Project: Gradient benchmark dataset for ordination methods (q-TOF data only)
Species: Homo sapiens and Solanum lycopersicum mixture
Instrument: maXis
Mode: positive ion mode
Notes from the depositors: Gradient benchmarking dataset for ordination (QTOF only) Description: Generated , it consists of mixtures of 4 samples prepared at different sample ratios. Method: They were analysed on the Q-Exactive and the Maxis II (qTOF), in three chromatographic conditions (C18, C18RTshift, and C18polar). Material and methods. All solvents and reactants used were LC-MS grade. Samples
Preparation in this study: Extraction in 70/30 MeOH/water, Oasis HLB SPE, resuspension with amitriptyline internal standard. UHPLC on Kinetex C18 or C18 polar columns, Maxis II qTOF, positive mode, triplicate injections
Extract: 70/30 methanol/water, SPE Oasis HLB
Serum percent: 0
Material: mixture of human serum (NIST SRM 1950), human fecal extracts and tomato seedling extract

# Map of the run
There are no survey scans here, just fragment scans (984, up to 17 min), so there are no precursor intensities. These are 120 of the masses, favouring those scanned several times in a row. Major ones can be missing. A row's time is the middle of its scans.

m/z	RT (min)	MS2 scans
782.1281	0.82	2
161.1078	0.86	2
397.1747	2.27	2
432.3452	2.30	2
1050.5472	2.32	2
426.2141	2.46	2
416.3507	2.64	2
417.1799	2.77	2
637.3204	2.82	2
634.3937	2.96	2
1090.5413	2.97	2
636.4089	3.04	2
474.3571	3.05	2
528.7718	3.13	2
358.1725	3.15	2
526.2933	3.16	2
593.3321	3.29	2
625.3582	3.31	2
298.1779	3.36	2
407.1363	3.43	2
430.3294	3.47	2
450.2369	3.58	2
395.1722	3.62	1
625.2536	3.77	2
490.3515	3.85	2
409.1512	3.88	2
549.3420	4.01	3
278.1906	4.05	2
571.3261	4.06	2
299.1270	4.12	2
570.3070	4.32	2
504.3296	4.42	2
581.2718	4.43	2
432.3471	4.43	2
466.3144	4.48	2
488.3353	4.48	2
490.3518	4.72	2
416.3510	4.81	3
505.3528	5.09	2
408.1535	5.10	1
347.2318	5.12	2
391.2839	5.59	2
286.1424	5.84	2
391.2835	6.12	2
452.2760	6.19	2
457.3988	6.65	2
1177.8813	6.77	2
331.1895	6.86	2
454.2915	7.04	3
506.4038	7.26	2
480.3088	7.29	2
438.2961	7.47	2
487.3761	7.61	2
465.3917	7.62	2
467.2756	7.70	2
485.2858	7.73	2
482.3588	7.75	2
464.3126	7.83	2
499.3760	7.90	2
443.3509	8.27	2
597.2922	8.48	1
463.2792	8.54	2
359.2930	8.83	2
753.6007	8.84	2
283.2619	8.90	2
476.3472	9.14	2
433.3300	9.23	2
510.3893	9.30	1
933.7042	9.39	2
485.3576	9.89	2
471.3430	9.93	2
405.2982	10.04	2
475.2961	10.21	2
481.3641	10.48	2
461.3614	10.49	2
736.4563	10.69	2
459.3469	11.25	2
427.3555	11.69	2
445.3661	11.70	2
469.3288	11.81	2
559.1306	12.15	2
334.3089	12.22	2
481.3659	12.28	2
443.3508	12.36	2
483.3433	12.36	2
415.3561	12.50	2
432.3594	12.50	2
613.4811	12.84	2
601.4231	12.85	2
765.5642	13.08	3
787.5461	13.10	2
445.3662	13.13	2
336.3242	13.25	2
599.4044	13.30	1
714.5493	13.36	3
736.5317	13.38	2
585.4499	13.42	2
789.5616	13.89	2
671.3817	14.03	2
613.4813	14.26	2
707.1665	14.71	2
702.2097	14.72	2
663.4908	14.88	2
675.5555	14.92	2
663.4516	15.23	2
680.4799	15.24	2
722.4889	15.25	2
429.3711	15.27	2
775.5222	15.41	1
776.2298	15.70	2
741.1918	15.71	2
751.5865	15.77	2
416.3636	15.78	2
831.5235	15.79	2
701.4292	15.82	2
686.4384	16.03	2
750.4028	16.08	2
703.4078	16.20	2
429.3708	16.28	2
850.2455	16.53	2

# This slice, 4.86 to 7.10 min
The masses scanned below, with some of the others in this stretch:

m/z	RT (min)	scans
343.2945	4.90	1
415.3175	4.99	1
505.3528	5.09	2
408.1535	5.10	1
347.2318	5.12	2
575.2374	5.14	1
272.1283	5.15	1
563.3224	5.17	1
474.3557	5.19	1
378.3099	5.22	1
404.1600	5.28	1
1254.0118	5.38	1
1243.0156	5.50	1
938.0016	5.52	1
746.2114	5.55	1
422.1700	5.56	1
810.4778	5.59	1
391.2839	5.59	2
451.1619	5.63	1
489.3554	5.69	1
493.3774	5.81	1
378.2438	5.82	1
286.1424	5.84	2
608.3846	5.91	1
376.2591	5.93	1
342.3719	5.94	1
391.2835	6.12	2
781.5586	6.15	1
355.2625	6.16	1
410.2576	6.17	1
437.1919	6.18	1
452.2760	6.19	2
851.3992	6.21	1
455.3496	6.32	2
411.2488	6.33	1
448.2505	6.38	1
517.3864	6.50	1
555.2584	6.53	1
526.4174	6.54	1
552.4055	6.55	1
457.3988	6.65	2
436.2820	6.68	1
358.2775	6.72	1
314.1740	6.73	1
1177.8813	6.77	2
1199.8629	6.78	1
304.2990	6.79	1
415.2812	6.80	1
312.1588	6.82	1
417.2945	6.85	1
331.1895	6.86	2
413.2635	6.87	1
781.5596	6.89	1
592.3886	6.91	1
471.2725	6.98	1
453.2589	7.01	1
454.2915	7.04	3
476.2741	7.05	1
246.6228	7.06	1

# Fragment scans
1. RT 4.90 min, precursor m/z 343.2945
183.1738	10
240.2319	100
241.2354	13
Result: The ion is C19H39N2O3+. Estimated probability 1.00. Likely class: Carboxylic acids and derivatives.
Peak assignments: 240.2319 = C15H30NO+ | 183.1738 = C12H23O+

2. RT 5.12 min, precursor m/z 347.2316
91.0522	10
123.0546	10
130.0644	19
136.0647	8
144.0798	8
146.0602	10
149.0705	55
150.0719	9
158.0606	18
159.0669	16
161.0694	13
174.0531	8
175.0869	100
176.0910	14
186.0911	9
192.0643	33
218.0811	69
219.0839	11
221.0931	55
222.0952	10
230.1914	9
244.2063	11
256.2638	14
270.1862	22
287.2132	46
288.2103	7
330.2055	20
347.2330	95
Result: Ion C20H31N2O3+, likely [M+H]+ of C20H30N2O3; structure open. Estimated probability 0.89.
Peak assignments: 347.2330 = C20H31N2O3+ precursor | 330.2055 = C20H28NO3+ loss of NH3 | 270.1862 = C18H24NO+ loss of C2H7NO2 | 244.2063 = C17H26N+ | 221.0931 = C11H13N2O3+ | 218.0811 = C12H12NO3+ | 192.0643 = C10H10NO3+ | 186.0911 = C12H12NO+ | 175.0869 = C10H11N2O+ | 159.0669 = C10H9NO+• | 158.0606 = C10H8NO+ | 149.0705 = C8H9N2O+ | 146.0602 = C9H8NO+ | 144.0798 = C10H10N+ | 130.0644 = C9H8N+ | 123.0546 = C6H7N2O+

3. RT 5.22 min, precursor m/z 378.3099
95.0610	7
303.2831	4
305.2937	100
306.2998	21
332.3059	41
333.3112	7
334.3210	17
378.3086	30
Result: Ion C22H40N3O2+, likely [M+H]+ of C22H39N3O2; structure open. Estimated probability 0.95. Likely class: Carboxylic acids and derivatives.
Peak assignments: 378.3086 = C22H40N3O2+ precursor | 334.3210 = C21H40N3+ loss of CO2 | 332.3059 = C21H38N3+ loss of CH2O2 | 305.2937 = C20H37N2+ loss of C2H3NO2 | 95.0610 = C5H7N2+
Chance of each structure for C22H39N3O2 [M+H]+: 0.19 CCCCCCCCCCCCCCCC1NC(C(=O)O)Cc2[nH]cnc21 (in silico) | 0.81 none of these

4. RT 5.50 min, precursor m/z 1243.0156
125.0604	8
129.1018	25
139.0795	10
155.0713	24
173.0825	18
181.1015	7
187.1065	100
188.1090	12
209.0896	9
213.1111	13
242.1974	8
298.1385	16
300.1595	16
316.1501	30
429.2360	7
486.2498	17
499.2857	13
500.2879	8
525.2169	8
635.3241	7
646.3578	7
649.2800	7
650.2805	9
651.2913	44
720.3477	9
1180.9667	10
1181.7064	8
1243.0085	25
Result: Low-mass fragments fit 125.0604 C7H9O2+. Formula: undetermined. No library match.

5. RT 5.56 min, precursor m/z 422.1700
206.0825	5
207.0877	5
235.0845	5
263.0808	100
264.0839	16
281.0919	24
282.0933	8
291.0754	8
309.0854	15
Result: Ion C23H24N3O5+, likely [M+H]+ of C23H23N3O5; structure open. Estimated probability 0.89.
Peak assignments: 309.0854 = C17H13N2O4+ | 291.0754 = C17H11N2O3+ | 281.0919 = C16H13N2O3+ | 263.0808 = C16H11N2O2+
Chance of each structure for C23H23N3O5 [M+H]+: 0.11 CC(C)CC(NC(=O)c1cc2c([nH]c3ccccc32)c(-c2ccc(CO)o2)n1)C(=O)O (in silico) | 0.08 CCC(C)C(NC(=O)c1cc2c([nH]c3ccccc32)c(-c2ccc(CO)o2)n1)C(=O)O (in silico) | 0.81 none of these

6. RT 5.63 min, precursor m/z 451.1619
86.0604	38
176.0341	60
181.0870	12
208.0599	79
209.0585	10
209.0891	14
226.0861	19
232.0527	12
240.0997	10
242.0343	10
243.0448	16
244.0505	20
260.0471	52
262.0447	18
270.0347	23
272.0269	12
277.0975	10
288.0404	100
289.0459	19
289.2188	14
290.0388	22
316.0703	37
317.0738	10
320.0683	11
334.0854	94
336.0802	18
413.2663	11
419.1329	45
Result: Ion C22H28ClN2O6+, likely [M+H]+ of C22H27ClN2O6; structure open. Estimated probability 0.96.
Peak assignments: 334.0854 = C17H17ClNO4+ | 320.0683 = C16H15ClNO4+ | 288.0404 = C15H11ClNO3+ | 277.0975 = C16H18ClO2+ | 260.0471 = C14H11ClNO2+ | 240.0997 = C9H19ClNO4+ | 232.0527 = C13H11ClNO+ | 226.0861 = C14H12NO2+ | 209.0585 = C14H9O2+ | 208.0599 = C10H10NO4+ | 176.0341 = C9H6NO3+ | 86.0604 = C4H8NO+
Chance of each structure for C22H27ClN2O6 [M+H]+: 0.55 N-acetylamlodipine, CCOC(=O)C1=C(COCCNC(C)=O)NC(C)=C(C(=O)OC)C1c1ccccc1Cl | 0.45 none of these

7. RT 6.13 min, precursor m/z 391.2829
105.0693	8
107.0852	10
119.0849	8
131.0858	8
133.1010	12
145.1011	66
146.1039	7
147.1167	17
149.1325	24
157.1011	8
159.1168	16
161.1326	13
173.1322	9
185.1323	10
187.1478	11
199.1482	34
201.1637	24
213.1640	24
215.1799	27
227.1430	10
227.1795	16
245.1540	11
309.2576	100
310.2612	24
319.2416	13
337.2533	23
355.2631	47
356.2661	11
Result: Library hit: 12-Ketolithocholic acid; C24H38O4; [M+H]+; CC(CCC(=O)O)C1CCC2C3CCC4CC(O)CCC4(C)C3CC(=O)C12C.
Peak assignments: 355.2631 = C24H35O2+ loss of 2 H2O | 337.2533 = C24H33O+ loss of 3 H2O | 319.2416 = C24H31+ | 309.2576 = C23H33+ | 245.1540 = C16H21O2+ | 227.1795 = C17H23+ | 215.1799 = C16H23+ | 213.1640 = C16H21+ | 201.1637 = C15H21+ | 199.1482 = C15H19+ | 187.1478 = C14H19+ | 185.1323 = C14H17+ | 173.1322 = C13H17+ | 161.1326 = C12H17+ | 159.1168 = C12H15+ | 157.1011 = C12H13+ | 149.1325 = C11H17+ | 147.1167 = C11H15+ | 145.1011 = C11H13+ | 133.1010 = C10H13+ | 131.0858 = C10H11+ | 119.0849 = C9H11+ | 107.0852 = C8H11+ | 105.0693 = C8H9+

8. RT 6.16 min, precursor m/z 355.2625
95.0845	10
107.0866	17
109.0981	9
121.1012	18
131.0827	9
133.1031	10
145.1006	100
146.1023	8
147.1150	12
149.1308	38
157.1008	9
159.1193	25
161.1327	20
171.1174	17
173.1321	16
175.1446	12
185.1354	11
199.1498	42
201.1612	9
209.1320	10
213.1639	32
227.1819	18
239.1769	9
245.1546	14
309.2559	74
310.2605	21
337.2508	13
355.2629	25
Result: Appears at about the same time as scan 7, and together they fit one molecule, C24H38O4, as [M+H]+ there and [M+H-2H2O]+ here. So this ion is probably C24H35O2+.
Peak assignments: 355.2629 = C24H35O2+ precursor | 337.2508 = C24H33O+ loss of H2O | 309.2559 = C23H33+ loss of CH2O2 | 245.1546 = C16H21O2+ | 213.1639 = C16H21+ | 209.1320 = C16H17+ | 173.1321 = C13H17+ | 171.1174 = C13H15+ | 161.1327 = C12H17+ | 157.1008 = C12H13+ | 145.1006 = C11H13+ | 121.1012 = C9H13+ | 95.0845 = C7H11+

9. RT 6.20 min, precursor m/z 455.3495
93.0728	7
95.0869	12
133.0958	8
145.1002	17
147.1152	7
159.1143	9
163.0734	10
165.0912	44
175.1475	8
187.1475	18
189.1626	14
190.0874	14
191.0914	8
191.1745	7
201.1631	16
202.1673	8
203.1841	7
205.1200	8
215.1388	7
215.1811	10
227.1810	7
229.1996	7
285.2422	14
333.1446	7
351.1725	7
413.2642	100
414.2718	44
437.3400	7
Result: Ion formula probably C30H47O3+. Much of the strong signal is not assigned to this ion.

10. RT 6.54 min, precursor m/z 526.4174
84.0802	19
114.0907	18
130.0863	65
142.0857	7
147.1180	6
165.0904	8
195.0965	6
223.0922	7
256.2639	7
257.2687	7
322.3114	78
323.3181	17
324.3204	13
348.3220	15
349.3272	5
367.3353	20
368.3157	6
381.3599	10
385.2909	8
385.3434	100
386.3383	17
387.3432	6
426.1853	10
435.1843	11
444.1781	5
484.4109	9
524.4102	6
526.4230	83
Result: Low-mass fragments fit 130.0863 C6H12NO2+, 84.0802 C5H10N+. Formula: undetermined. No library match.

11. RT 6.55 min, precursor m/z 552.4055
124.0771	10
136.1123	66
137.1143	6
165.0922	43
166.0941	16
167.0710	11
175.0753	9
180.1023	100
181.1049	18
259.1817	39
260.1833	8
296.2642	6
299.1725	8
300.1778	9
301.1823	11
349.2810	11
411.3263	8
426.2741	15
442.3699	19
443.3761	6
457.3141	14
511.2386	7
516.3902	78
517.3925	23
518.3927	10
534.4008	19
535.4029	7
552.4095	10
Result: Low-mass fragments fit 167.0710 C9H11O3+, 136.1123 C9H14N+. Formula: undetermined. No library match.

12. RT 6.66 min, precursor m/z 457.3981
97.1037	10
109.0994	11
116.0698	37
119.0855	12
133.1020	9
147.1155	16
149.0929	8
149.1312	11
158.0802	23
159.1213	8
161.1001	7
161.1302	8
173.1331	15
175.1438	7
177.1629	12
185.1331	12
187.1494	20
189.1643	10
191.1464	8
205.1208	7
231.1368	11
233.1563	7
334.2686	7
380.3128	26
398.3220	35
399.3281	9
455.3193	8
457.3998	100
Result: Low-mass fragments fit 173.1331 C13H17+, 119.0855 C9H11+, 116.0698 C5H10NO2+. Formula: undetermined. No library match.

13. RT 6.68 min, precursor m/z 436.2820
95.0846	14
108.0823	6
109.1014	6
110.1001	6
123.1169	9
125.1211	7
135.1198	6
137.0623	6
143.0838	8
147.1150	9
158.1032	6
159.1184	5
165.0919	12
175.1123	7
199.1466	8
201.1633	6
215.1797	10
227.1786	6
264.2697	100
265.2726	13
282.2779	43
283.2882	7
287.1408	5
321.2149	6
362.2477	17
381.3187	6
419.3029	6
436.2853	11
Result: Ion C21H43NO6P+, likely [M+H]+ of C21H42NO6P; structure open. Estimated probability 0.76.
Peak assignments: 436.2853 = C21H43NO6P+ precursor | 282.2779 = C18H36NO+ | 264.2697 = C18H34N+ | 227.1786 = C17H23+ | 215.1797 = C16H23+ | 201.1633 = C15H21+ | 175.1123 = C12H15O+ | 123.1169 = C9H15+ | 109.1014 = C8H13+ | 95.0846 = C7H11+

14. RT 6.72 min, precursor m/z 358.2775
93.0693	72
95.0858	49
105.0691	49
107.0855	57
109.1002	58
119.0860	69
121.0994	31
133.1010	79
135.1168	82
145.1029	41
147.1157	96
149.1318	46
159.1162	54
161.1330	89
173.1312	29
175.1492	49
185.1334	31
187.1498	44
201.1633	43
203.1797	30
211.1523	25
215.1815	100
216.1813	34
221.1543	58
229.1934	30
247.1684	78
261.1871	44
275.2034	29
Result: Low-mass fragments fit 149.1318 C11H17+, 135.1168 C10H15+, 133.1010 C10H13+, 119.0860 C9H11+, 109.1002 C8H13+, 107.0855 C8H11+, 105.0691 C8H9+, 95.0858 C7H11+, 93.0693 C7H9+. Formula: undetermined. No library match.

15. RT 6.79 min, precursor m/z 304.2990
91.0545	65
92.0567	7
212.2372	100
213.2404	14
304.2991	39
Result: [M]+ of C21H38N; probably Benzododecinium, CCCCCCCCCCCC[N+](C)(C)Cc1ccccc1 or a near isomer. Estimated probability 0.81. Likely class: Benzene and substituted derivatives.
Peak assignments: 304.2991 = C21H38N+ precursor | 212.2372 = C14H30N+ loss of C7H8 | 91.0545 = C7H7+

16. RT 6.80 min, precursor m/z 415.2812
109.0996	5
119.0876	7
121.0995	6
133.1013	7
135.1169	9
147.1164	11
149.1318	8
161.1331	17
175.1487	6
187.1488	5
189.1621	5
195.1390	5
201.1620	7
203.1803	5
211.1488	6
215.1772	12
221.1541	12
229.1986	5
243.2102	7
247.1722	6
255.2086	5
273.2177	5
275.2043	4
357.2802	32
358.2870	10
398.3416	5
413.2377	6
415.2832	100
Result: C24H40O4, [M+Na]+: ChenoDeoxyCholic acid or an isomer (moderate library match). CC(CCC(=O)O)C1CCC2C3C(O)CC4CC(O)CCC4(C)C3CCC12C The spectrum does not separate it from Deoxycholic acid (CC(CCC(=O)O)C1CCC2C3CCC4CC(O)CCC4(C)C3CC(O)C12C). (Steroids and steroid derivatives).
Peak assignments: 415.2832 = C24H40NaO4+ precursor | 358.2870 = C24H38O2+• | 357.2802 = C24H37O2+ | 243.2102 = C18H27+ | 221.1541 = C14H21O2+ | 203.1803 = C15H23+ | 187.1488 = C14H19+ | 175.1487 = C13H19+ | 161.1331 = C12H17+ | 149.1318 = C11H17+ | 147.1164 = C11H15+ | 135.1169 = C10H15+ | 133.1013 = C10H13+

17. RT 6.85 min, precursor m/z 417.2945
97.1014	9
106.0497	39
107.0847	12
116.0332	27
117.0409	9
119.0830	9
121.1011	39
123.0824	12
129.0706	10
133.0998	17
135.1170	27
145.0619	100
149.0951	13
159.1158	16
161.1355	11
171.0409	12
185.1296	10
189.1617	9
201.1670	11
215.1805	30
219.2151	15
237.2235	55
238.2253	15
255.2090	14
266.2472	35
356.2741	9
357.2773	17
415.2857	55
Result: Low-mass fragments fit 159.1158 C12H15+, 135.1170 C10H15+, 129.0706 C10H9+, 121.1011 C9H13+, 116.0332 C4H6NO3+, 107.0847 C8H11+, 106.0497 C3H8NO3+, 97.1014 C7H13+. Formula: undetermined. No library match.

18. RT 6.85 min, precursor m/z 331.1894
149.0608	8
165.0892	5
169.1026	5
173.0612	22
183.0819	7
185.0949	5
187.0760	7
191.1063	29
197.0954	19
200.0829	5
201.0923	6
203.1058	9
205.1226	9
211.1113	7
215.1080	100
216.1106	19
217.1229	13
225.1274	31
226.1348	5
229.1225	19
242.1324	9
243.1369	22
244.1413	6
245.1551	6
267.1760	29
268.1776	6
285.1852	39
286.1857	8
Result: The ion is C20H27O4+. Estimated probability 1.00. Likely class: Prenol lipids.
Peak assignments: 285.1852 = C19H25O2+ loss of CH2O2 | 243.1369 = C16H19O2+ loss of C4H8O2 | 229.1225 = C15H17O2+ | 225.1274 = C16H17O+ | 217.1229 = C14H17O2+ | 211.1113 = C15H15O+ | 205.1226 = C13H17O2+ | 203.1058 = C13H15O2+ | 197.0954 = C14H13O+ | 191.1063 = C12H15O2+ | 187.0760 = C12H11O2+ | 185.0949 = C13H13O+

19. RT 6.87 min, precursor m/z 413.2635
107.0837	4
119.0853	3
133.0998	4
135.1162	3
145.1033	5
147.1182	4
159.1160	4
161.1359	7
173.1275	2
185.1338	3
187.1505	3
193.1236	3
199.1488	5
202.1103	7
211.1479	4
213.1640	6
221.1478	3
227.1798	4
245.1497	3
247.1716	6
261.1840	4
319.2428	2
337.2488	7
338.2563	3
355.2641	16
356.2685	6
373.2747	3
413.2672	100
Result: Ion C24H38NaO4+, likely [M+Na]+ of C24H38O4; structure open. Estimated probability 0.75. Likely class: Steroids and steroid derivatives. This scan alone may not settle the call.
Peak assignments: 413.2672 = C24H38NaO4+ precursor | 373.2747 = C24H37O3+ loss of HNaO | 355.2641 = C24H35O2+ | 338.2563 = C22H35NaO+• | 337.2488 = C22H34NaO+ loss of C2H4O3 | 319.2428 = C24H31+ | 261.1840 = C17H25O2+ | 245.1497 = C14H22NaO2+ | 227.1798 = C17H23+ | 213.1640 = C16H21+ | 211.1479 = C16H19+ | 199.1488 = C15H19+ | 159.1160 = C12H15+ | 135.1162 = C10H15+ | 119.0853 = C9H11+
Chance of each structure for C24H38O4 [M+Na]+: 0.19 3a,7k-chenodeoxy-cholic-acid, CC(CCC(=O)O)C1CCC2C3C(=O)CC4CC(O)CCC4(C)C3CCC12C | 0.07 Apocholic acid, CC(CCC(=O)O)C1CCC2=C3CCC4CC(O)CCC4(C)C3CC(O)C21C | 0.04 12-Ketolithocholic acid, CC(CCC(=O)O)C1CCC2C3CCC4CC(O)CCC4(C)C3CC(=O)C12C | 0.03 12alpha-hydroxy-3-oxo-5beta-cholan-24-oate, CC(CCC(=O)O)C1CCC2C3CCC4CC(=O)CCC4(C)C3CC(O)C12C | 0.03 CC(CCC(=O)O)C1CCC2C3CC(=O)C4CC(O)CCC4(C)C3CCC12C | 0.64 none of these

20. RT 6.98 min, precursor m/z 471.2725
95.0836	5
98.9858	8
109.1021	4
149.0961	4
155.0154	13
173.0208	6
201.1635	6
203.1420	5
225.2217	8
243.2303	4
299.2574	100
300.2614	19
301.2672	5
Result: A weak lead: LPG 15:0, C21H43O9P, [M+H]+. Estimated probability 0.60.
Peak assignments: 299.2574 = C18H35O3+ | 243.2303 = C15H31O2+ | 225.2217 = C15H29O+ | 203.1420 = C14H19O+ | 201.1635 = C15H21+ | 173.0208 = C3H10O6P+ | 149.0961 = C10H13O+

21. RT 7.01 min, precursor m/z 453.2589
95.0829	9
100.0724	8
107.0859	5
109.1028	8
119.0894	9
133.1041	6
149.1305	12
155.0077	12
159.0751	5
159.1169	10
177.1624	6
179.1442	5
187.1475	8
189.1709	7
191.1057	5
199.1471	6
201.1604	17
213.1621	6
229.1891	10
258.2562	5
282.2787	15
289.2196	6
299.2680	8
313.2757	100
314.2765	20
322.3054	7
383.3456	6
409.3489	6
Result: Ion formula probably C21H42O8P+. This scan alone may not settle the call.

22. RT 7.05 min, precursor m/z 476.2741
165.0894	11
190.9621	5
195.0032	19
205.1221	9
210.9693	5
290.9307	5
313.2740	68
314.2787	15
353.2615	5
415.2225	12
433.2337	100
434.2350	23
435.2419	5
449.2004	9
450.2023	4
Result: Probably LPE 16:0, C21H44NO7P, as [M+Na]+. Estimated probability 0.89.
Peak assignments: 433.2337 = C19H39NaO7P+ loss of C2H5N | 415.2225 = C19H37NaO6P+ loss of C2H7NO | 313.2740 = C19H37O3+ | 205.1221 = C13H17O2+ | 195.0032 = C3H9NaO6P+ | 165.0894 = C8H14NaO2+

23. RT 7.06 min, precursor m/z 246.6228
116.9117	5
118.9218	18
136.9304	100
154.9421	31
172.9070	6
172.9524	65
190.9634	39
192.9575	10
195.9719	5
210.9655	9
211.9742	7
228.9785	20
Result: Likely inorganic or metal-containing ion. Estimated probability 0.80.

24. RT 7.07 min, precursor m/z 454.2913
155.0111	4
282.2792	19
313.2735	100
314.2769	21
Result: Elutes with scan 22, and the two masses fit one molecule, C21H44NO7P, as [M+Na]+ there and [M+H]+ here. LPE 16:0, C21H44NO7P, [M+H]+; lysophosphatidylethanolamine by its class-specific fragments.
Peak assignments: 313.2735 = C19H37O3+ | 282.2792 = C18H36NO+ | 155.0111 = C3H8O5P+

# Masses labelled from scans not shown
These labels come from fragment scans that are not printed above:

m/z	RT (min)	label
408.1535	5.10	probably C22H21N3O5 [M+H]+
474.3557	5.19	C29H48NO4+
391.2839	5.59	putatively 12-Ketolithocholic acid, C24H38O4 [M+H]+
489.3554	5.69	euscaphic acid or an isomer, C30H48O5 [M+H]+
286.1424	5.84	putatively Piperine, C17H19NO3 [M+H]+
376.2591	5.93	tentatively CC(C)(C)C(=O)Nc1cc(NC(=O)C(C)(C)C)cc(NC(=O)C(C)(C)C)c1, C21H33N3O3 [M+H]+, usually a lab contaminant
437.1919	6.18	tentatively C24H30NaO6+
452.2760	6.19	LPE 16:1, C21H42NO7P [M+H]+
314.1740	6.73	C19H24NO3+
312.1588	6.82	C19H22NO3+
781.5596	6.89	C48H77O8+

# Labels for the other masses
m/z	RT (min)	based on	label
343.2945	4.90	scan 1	C19H39N2O3+
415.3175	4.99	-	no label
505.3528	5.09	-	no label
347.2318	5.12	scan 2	probably C20H30N2O3 [M+H]+
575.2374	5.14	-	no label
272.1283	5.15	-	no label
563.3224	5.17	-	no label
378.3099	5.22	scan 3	probably C22H39N3O2 [M+H]+
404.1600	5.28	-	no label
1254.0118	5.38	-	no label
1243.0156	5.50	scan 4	no label
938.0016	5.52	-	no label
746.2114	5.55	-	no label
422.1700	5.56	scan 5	probably C23H23N3O5 [M+H]+
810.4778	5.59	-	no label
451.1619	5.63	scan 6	probably C22H27ClN2O6 [M+H]+
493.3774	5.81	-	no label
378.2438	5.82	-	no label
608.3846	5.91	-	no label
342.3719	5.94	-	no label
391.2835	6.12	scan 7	putatively 12-Ketolithocholic acid, C24H38O4 [M+H]+
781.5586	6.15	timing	probably [2M+H]+ of the molecule that gives 391.2835 (putatively 12-Ketolithocholic acid)
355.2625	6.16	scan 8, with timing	probably [M+H-2H2O]+ of the molecule that gives 391.2835 (putatively 12-Ketolithocholic acid)
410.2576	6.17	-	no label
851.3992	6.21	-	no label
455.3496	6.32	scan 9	tentatively C30H47O3+ (the spectrum may be mixed)
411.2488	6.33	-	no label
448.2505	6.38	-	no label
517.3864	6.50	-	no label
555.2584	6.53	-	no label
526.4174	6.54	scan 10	no label
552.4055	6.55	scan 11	no label
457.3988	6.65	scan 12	no label
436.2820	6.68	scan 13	probably C21H42NO6P [M+H]+
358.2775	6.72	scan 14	no label
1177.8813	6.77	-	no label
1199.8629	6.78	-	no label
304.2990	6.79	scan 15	likely Benzododecinium or an isomer, C21H38N [M]+, usually a lab contaminant
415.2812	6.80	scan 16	tentatively ChenoDeoxyCholic acid or an isomer, C24H40O4 [M+Na]+
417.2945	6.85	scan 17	no label
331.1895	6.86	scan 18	C20H27O4+
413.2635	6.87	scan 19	probably C24H38O4 [M+Na]+
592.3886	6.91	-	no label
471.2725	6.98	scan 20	tentatively LPG 15:0, C21H43O9P [M+H]+
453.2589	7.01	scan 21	tentatively C21H42O8P+
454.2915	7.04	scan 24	LPE 16:0, C21H44NO7P [M+H]+
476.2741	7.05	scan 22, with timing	probably [M+Na]+ of the molecule that gives 454.2915 (LPE 16:0)
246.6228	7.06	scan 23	probably an inorganic or metal-containing ion

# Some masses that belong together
- At 6.12 min, 3 masses probably come from one molecule, putatively 12-Ketolithocholic acid (C24H38O4): 391.2835 [M+H]+, 355.2625 [M+H-2H2O]+ and 781.5586 [2M+H]+.
- At 7.04 min, 2 masses probably come from one molecule, LPE 16:0 (C21H44NO7P): 454.2915 [M+H]+ and 476.2741 [M+Na]+.